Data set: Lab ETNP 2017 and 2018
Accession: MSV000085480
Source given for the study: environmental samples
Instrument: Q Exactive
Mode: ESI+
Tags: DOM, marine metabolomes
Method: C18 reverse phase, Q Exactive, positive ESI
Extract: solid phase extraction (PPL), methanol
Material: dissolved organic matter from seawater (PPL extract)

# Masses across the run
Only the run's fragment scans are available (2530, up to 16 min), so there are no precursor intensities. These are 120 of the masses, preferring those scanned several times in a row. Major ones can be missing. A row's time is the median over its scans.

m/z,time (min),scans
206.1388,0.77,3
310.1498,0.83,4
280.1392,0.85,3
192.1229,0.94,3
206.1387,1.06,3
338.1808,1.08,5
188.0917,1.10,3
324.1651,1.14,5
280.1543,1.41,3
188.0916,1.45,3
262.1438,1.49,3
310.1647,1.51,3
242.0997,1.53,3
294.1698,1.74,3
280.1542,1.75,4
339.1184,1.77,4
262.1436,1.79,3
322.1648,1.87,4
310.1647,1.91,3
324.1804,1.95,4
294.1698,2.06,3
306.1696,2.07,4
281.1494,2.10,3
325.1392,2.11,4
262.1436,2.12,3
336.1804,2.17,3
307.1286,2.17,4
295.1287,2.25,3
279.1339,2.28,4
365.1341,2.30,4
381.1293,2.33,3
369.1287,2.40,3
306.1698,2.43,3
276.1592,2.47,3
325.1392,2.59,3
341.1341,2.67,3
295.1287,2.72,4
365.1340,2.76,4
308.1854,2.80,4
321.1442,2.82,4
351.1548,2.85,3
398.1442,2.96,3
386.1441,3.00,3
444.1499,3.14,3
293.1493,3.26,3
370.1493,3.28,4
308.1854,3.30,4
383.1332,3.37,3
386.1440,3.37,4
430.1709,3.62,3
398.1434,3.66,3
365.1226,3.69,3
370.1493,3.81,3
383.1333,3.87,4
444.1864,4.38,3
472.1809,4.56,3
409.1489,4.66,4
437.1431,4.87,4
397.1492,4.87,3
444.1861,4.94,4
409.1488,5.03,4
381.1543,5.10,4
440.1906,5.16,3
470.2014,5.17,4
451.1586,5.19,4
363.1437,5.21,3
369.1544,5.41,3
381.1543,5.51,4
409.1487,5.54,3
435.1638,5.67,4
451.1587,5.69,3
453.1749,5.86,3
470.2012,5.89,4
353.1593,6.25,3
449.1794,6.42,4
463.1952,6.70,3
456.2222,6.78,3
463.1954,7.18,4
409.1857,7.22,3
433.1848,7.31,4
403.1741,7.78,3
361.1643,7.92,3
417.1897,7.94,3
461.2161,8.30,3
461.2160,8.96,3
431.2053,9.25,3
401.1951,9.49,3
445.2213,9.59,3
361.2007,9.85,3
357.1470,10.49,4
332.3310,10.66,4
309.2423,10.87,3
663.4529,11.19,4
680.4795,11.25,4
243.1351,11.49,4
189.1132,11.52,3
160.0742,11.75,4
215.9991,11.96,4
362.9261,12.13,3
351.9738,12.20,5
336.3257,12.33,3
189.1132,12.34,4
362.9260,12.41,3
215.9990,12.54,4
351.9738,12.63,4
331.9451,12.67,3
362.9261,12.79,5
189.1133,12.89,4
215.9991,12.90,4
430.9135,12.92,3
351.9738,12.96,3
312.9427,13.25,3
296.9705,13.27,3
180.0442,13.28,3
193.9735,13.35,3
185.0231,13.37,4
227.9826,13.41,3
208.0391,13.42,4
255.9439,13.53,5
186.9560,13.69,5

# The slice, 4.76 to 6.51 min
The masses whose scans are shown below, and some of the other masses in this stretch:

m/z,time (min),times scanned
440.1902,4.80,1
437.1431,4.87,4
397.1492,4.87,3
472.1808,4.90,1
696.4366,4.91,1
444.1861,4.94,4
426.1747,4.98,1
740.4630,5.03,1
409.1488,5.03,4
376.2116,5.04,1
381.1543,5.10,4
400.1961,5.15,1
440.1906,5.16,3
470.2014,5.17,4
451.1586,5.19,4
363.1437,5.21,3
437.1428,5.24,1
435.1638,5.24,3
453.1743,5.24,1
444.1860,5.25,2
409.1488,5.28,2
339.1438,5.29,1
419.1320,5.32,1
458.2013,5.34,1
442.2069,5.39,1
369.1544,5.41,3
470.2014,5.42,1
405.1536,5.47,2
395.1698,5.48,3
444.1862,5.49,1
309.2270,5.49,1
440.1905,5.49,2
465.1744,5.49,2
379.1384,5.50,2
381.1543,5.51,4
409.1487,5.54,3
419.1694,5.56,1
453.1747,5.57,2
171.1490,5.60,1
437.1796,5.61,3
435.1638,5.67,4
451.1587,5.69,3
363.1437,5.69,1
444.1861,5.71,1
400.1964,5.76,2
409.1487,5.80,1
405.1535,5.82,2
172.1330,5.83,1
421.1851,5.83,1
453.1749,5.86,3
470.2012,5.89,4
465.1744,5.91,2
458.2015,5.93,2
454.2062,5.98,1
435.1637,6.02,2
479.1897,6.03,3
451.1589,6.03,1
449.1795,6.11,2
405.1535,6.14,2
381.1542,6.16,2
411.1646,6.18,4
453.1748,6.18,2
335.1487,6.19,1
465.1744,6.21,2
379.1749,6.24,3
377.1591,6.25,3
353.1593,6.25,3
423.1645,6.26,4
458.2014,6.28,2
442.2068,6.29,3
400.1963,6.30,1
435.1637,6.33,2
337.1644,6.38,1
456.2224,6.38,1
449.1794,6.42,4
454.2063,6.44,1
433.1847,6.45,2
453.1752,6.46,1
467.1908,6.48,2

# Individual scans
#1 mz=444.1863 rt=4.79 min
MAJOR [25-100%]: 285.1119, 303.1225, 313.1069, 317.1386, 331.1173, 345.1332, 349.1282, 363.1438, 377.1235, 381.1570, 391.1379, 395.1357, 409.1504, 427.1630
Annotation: Assigned ions: 409.1504 C20H25O9+, 391.1379 C20H23O8+, 363.1438 C19H23O7+. Ion C20H30NO10+, likely [M+NH4]+ of C20H26O10; structure open. Estimated probability 0.98.

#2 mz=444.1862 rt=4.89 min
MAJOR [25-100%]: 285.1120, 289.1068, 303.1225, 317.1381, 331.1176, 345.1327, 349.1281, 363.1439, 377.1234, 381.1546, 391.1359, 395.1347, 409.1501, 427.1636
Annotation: Ion C20H30NO10+, likely [M+NH4]+ of C20H26O10; structure open. Estimated probability 0.98.

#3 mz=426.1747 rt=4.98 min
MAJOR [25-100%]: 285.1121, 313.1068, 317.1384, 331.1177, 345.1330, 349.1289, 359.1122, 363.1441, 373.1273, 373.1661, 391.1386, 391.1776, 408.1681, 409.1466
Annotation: Composition C20H28NO9+; not identified further. Estimated probability 1.00.

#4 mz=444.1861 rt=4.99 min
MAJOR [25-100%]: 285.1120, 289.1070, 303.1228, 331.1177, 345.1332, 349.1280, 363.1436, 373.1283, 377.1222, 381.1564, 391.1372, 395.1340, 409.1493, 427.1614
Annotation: Ion C20H30NO10+, likely [M+NH4]+ of C20H26O10; structure open. Estimated probability 0.98.

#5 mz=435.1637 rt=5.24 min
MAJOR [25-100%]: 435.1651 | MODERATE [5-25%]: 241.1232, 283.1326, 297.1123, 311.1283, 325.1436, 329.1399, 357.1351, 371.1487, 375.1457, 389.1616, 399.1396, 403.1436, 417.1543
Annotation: Losses from the precursor: H2O to 417.1543, CH2O2 + H2O to 371.1487. Ion formula probably C22H27O9+. Estimated probability 0.54.

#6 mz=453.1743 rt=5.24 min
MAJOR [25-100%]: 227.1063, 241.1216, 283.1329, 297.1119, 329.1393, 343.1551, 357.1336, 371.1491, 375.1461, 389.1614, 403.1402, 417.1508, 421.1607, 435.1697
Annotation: Ion C22H29O10+, likely [M+H]+ of C22H28O10; structure open. This scan alone may not settle the call. Estimated probability 0.85.

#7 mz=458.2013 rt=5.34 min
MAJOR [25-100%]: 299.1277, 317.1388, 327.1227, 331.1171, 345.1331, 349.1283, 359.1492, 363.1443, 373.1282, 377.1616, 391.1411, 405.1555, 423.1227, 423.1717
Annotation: Composition C21H32NO10+; not identified further. Estimated probability 0.99.

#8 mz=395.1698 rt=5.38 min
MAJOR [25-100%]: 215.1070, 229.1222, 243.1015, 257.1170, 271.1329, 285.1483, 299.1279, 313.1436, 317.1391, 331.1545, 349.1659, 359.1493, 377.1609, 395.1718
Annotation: Losses from the precursor: 2 H2O to 359.1493, CH2O2 + H2O to 331.1545, C6H12O6 to 215.1070. Assigned product ions: 359.1493 C20H23O6+, 331.1545 C19H23O5+, 313.1436 C19H21O4+, 299.1279 C18H19O4+. Ion C20H27O8+, likely [M+H]+ of C20H26O8; structure open. Estimated probability 0.93.

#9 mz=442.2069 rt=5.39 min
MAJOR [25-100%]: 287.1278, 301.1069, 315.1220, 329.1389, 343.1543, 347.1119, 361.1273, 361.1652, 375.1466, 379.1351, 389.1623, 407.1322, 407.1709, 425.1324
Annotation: Losses from the precursor: H2O + NH3 to 407.1709. Ion C21H32NO9+, likely [M+NH4]+ of C21H28O9; structure open.

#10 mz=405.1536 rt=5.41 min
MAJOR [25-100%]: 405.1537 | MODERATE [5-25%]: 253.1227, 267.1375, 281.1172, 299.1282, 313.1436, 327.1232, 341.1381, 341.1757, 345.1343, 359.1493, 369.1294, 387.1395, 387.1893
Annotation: Losses from the precursor: CH2O2 to 359.1493, CH2O2 + H2O to 341.1381. Composition C21H25O8+; not identified further. May be an in-source fragment. Estimated probability 0.92.

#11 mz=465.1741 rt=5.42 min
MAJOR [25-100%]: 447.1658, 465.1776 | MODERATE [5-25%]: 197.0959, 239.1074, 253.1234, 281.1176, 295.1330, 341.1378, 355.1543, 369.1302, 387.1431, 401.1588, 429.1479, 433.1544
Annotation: Losses from the precursor: CH2O2 + H2O to 401.1588. Ion formula probably C23H29O10+. This scan alone may not settle the call. Estimated probability 0.78.

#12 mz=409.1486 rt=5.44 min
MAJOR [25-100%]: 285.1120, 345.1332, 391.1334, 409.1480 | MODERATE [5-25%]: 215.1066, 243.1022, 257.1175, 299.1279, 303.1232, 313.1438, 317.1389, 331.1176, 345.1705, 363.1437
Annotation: Losses from the precursor: CH2O2 to 363.1437, CH2O2 + H2O to 345.1332. Assigned product ions: 345.1332 C19H21O6+, 331.1176 C18H19O6+, 299.1279 C18H19O4+, 285.1120 C17H17O4+. Ion C20H25O9+, likely [M+H]+ of C20H24O9; structure open. Estimated probability 0.91.

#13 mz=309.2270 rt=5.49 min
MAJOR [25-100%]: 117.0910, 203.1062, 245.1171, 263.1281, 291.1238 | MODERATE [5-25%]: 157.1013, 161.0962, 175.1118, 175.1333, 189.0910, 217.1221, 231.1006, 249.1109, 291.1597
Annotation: Assigned product ions: 175.1333 C9H19O3+, 161.0962 C11H13O+, 117.0910 C6H13O2+. Ion C15H33O6+, likely [M+H]+ of C15H32O6; structure open. Much of the strong signal is not assigned to this ion.

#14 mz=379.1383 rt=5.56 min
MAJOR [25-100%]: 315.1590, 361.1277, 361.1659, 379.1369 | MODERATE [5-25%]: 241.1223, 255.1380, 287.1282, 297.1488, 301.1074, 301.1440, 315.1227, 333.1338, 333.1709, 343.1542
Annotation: Losses from the precursor: H2O to 361.1277, CH2O2 to 333.1338, CH2O2 + H2O to 315.1227. Assigned ions: 361.1277 C19H21O7+, 333.1338 C18H21O6+, 315.1227 C18H19O5+, 301.1440 C18H21O4+, 255.1380 C17H19O2+, 241.1223 C16H17O2+. Ion formula probably C19H23O8+. Estimated probability 0.55.

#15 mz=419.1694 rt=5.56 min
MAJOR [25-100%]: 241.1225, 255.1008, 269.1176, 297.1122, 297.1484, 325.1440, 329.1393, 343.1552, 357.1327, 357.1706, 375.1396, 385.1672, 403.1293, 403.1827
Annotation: Reads as calcium adduct ion (CaC16H31N2O8+). Estimated probability 0.70.

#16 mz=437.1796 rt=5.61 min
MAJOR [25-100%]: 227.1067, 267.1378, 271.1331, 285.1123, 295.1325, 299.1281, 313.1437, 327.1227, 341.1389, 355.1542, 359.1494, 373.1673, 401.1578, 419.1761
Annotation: Losses from the precursor: 2 H2O to 401.1578. Ion C22H29O9+, likely [M+H]+ of C22H28O9; structure open. Estimated probability 0.86.

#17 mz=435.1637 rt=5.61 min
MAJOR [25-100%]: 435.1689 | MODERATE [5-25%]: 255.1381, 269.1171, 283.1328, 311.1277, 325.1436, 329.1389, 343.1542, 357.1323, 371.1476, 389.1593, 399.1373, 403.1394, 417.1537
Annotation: Likely metal adduct ion. Estimated probability 0.58.

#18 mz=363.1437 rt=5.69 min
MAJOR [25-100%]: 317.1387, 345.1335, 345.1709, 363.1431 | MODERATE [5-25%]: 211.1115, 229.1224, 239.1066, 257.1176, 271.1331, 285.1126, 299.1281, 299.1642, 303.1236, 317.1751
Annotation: Losses from the precursor: H2O to 345.1335, CH2O2 to 317.1387, C2H4O2 to 303.1236, CH2O2 + H2O to 299.1281. Ion C19H23O7+, likely [M+H]+ of C19H22O7; structure open. Estimated probability 0.90.

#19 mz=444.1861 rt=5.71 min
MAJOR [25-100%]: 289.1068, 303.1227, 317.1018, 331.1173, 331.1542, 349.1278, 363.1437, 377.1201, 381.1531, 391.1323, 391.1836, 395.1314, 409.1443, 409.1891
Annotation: Fragments: 363.1437 C19H23O7+, 349.1278 C18H21O7+. Composition C20H30NO10+; not identified further. Estimated probability 1.00.

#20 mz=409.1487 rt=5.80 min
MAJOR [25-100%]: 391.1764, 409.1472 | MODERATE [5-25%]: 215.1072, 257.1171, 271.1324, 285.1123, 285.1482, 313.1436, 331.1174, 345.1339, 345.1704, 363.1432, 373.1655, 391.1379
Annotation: Losses from the precursor: H2O to 391.1379, CH2O2 to 363.1432, CH2O2 + H2O to 345.1339. Peaks explained: 313.1436 C19H21O4+, 285.1482 C18H21O3+, 285.1123 C17H17O4+. Ion C20H25O9+, likely [M+H]+ of C20H24O9; structure open. Estimated probability 0.78.

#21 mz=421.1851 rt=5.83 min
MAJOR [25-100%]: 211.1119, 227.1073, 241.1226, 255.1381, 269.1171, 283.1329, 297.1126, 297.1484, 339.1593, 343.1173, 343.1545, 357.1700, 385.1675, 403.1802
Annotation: Losses from the precursor: CH2O2 + H2O to 357.1700, C6H12O6 to 241.1226. Ion C22H29O8+, likely [M+H]+ of C22H28O8; structure open. Estimated probability 0.94.

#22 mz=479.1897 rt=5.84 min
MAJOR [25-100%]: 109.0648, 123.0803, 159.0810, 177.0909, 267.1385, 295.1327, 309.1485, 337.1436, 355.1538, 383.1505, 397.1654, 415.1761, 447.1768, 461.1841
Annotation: Ion formula probably C24H31O10+. This scan alone may not settle the call. Estimated probability 0.75.

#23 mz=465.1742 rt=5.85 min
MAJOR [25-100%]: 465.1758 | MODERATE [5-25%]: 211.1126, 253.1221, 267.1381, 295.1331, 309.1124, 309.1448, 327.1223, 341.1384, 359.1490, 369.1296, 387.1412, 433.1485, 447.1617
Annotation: Losses from the precursor: CH4O to 433.1485. Ion formula probably C23H29O10+. This scan alone may not settle the call. Estimated probability 0.79.

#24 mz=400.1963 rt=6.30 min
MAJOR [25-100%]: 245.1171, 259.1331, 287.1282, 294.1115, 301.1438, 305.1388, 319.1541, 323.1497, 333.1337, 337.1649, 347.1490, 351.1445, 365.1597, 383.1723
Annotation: Ion C19H30NO8+, likely [M+NH4]+ of C19H26O8; structure open. Estimated probability 0.98.

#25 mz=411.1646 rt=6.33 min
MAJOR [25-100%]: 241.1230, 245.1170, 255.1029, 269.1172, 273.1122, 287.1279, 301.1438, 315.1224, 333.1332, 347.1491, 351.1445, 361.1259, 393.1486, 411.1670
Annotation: Ion C20H27O9+, likely [M+H]+ of C20H26O9; structure open. Estimated probability 0.93.

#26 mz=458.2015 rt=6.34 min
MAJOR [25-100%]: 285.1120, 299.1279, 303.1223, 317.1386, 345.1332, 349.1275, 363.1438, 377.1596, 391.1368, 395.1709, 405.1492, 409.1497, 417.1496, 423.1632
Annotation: Ion C21H32NO10+, likely [M+NH4]+ of C21H28O10; structure open. Estimated probability 0.95.

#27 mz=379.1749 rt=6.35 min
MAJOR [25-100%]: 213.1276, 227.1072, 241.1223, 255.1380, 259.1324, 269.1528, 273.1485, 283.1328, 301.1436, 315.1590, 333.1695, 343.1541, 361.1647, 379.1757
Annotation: Composition C20H27O7+; not identified further. Estimated probability 1.00.

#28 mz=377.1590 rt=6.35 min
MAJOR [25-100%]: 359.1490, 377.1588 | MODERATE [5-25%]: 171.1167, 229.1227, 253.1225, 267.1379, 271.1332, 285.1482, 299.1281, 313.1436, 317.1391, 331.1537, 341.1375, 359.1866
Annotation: Composition C20H25O7+; not identified further. Estimated probability 1.00.

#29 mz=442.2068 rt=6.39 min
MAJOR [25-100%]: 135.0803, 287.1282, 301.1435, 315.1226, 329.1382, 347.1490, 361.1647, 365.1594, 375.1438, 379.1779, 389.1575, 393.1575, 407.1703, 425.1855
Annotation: Assigned ions: 407.1703 C21H27O8+, 347.1490 C19H23O6+, 329.1382 C19H21O5+. Ion C21H32NO9+, likely [M+NH4]+ of C21H28O9; structure open. Estimated probability 0.94.

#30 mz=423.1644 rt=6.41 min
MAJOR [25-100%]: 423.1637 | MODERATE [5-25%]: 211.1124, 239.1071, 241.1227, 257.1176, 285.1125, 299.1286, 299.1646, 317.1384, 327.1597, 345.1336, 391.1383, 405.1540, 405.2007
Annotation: Ion C21H27O9+, likely [M+H]+ of C21H26O9; structure open. Estimated probability 0.82.

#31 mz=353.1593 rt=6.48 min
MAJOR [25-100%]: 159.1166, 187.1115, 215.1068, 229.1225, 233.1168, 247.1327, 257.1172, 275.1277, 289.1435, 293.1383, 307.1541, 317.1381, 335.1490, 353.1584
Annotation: Ion C18H25O7+, likely [M+H]+ of C18H24O7; structure open. Estimated probability 0.94.

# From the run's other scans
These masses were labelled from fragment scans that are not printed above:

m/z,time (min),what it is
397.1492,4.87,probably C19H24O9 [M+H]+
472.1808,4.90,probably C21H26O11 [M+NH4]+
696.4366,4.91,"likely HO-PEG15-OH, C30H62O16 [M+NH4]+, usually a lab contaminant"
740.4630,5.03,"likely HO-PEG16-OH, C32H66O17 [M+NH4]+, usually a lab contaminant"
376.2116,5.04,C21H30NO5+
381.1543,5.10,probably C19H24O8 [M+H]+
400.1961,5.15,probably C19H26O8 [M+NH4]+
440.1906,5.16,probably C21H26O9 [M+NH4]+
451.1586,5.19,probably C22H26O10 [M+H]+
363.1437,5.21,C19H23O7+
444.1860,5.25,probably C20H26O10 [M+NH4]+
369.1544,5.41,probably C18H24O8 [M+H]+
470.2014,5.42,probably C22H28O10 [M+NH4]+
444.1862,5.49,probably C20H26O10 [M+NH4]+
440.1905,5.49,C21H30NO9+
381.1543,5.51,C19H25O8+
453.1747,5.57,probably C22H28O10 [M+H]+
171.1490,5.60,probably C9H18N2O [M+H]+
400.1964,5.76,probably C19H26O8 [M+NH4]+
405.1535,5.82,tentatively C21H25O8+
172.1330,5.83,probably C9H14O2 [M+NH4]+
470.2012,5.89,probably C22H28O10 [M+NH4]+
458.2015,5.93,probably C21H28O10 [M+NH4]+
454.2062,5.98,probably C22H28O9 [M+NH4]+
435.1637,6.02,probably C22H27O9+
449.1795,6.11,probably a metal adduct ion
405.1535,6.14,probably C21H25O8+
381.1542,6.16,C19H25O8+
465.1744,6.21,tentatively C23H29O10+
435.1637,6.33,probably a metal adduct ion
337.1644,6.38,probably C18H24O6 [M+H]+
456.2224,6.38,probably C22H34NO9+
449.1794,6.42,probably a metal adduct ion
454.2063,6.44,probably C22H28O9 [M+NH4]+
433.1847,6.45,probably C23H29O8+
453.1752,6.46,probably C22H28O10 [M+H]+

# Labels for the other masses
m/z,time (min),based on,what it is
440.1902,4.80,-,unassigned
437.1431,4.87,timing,probably [M+H-H2O]+ of the molecule that gives 472.1808 (C21H26O11)
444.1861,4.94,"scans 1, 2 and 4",probably C20H26O10 [M+NH4]+
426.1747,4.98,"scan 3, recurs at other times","C20H28NO9+ (perhaps background, or a peak's tail)"
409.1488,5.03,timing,probably [M+H-H2O]+ of the molecule that gives 444.1861 (C20H26O10)
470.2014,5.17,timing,probably [M+NH4]+ of the molecule that gives 453.1743 (C22H28O10)
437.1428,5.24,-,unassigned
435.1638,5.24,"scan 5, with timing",probably [M+H-H2O]+ of the molecule that gives 453.1743 (C22H28O10)
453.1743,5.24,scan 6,probably C22H28O10 [M+H]+
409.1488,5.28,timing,probably [M+H-H2O]+ of the molecule that gives 444.1860 (C20H26O10)
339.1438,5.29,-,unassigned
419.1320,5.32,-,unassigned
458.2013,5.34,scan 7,C21H32NO10+
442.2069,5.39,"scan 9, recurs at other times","probably C21H28O9 [M+NH4]+ (perhaps background, or a peak's tail)"
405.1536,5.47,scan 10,probably C21H25O8+
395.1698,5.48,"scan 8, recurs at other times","probably C20H26O8 [M+H]+ (perhaps background, or a peak's tail)"
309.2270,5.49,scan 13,probably C15H32O6 [M+H]+ (the spectrum may be mixed)
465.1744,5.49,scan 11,tentatively C23H29O10+
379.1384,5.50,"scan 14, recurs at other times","tentatively C19H23O8+ (perhaps background, or a peak's tail)"
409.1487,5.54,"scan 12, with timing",probably [M+H-H2O]+ of the molecule that gives 444.1862 (C20H26O10)
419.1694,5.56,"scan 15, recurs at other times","probably a calcium adduct ion (perhaps background, or a peak's tail)"
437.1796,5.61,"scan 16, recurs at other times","probably C22H28O9 [M+H]+ (perhaps background, or a peak's tail)"
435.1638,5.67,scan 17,probably a metal adduct ion
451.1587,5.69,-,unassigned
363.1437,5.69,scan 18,probably C19H22O7 [M+H]+
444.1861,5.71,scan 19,C20H30NO10+
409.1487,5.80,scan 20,probably C20H24O9 [M+H]+
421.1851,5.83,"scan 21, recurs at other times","probably C22H28O8 [M+H]+ (perhaps background, or a peak's tail)"
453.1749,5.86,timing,probably [M+H]+ of the molecule that gives 470.2012 (C22H28O10)
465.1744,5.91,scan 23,tentatively C23H29O10+
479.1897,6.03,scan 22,tentatively C24H31O10+
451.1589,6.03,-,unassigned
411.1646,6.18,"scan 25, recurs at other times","probably C20H26O9 [M+H]+ (perhaps background, or a peak's tail)"
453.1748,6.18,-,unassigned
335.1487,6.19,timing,probably [M+H-H2O]+ of the molecule that gives 353.1593 (C18H24O7)
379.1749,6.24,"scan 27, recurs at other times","C20H27O7+ (perhaps background, or a peak's tail)"
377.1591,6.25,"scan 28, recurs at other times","C20H25O7+ (perhaps background, or a peak's tail)"
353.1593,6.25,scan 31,probably C18H24O7 [M+H]+
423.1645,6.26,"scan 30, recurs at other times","probably C21H26O9 [M+H]+ (perhaps background, or a peak's tail)"
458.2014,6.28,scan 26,probably C21H28O10 [M+NH4]+
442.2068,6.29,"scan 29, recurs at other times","probably C21H28O9 [M+NH4]+ (perhaps background, or a peak's tail)"
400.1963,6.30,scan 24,probably C19H26O8 [M+NH4]+
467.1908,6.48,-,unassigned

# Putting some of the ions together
- At 4.90 min, 2 masses probably come from one molecule, C21H26O11: 472.1808 [M+NH4]+ and 437.1431 [M+H-H2O]+.
- At 4.94 min, 2 masses probably come from one molecule, C20H26O10: 444.1861 [M+NH4]+ and 409.1488 [M+H-H2O]+.
- At 5.24 min, 3 masses probably come from one molecule, C22H28O10: 453.1743 [M+H]+, 470.2014 [M+NH4]+ and 435.1638 [M+H-H2O]+.
- At 5.25 min, 2 masses probably come from one molecule, C20H26O10: 444.1860 [M+NH4]+ and 409.1488 [M+H-H2O]+.
- At 5.49 min, 2 masses probably come from one molecule, C20H26O10: 444.1862 [M+NH4]+ and 409.1487 [M+H-H2O]+.
- At 5.89 min, 2 masses probably come from one molecule, C22H28O10: 470.2012 [M+NH4]+ and 453.1749 [M+H]+.
- At 6.25 min, 2 masses probably come from one molecule, C18H24O7: 353.1593 [M+H]+ and 335.1487 [M+H-H2O]+.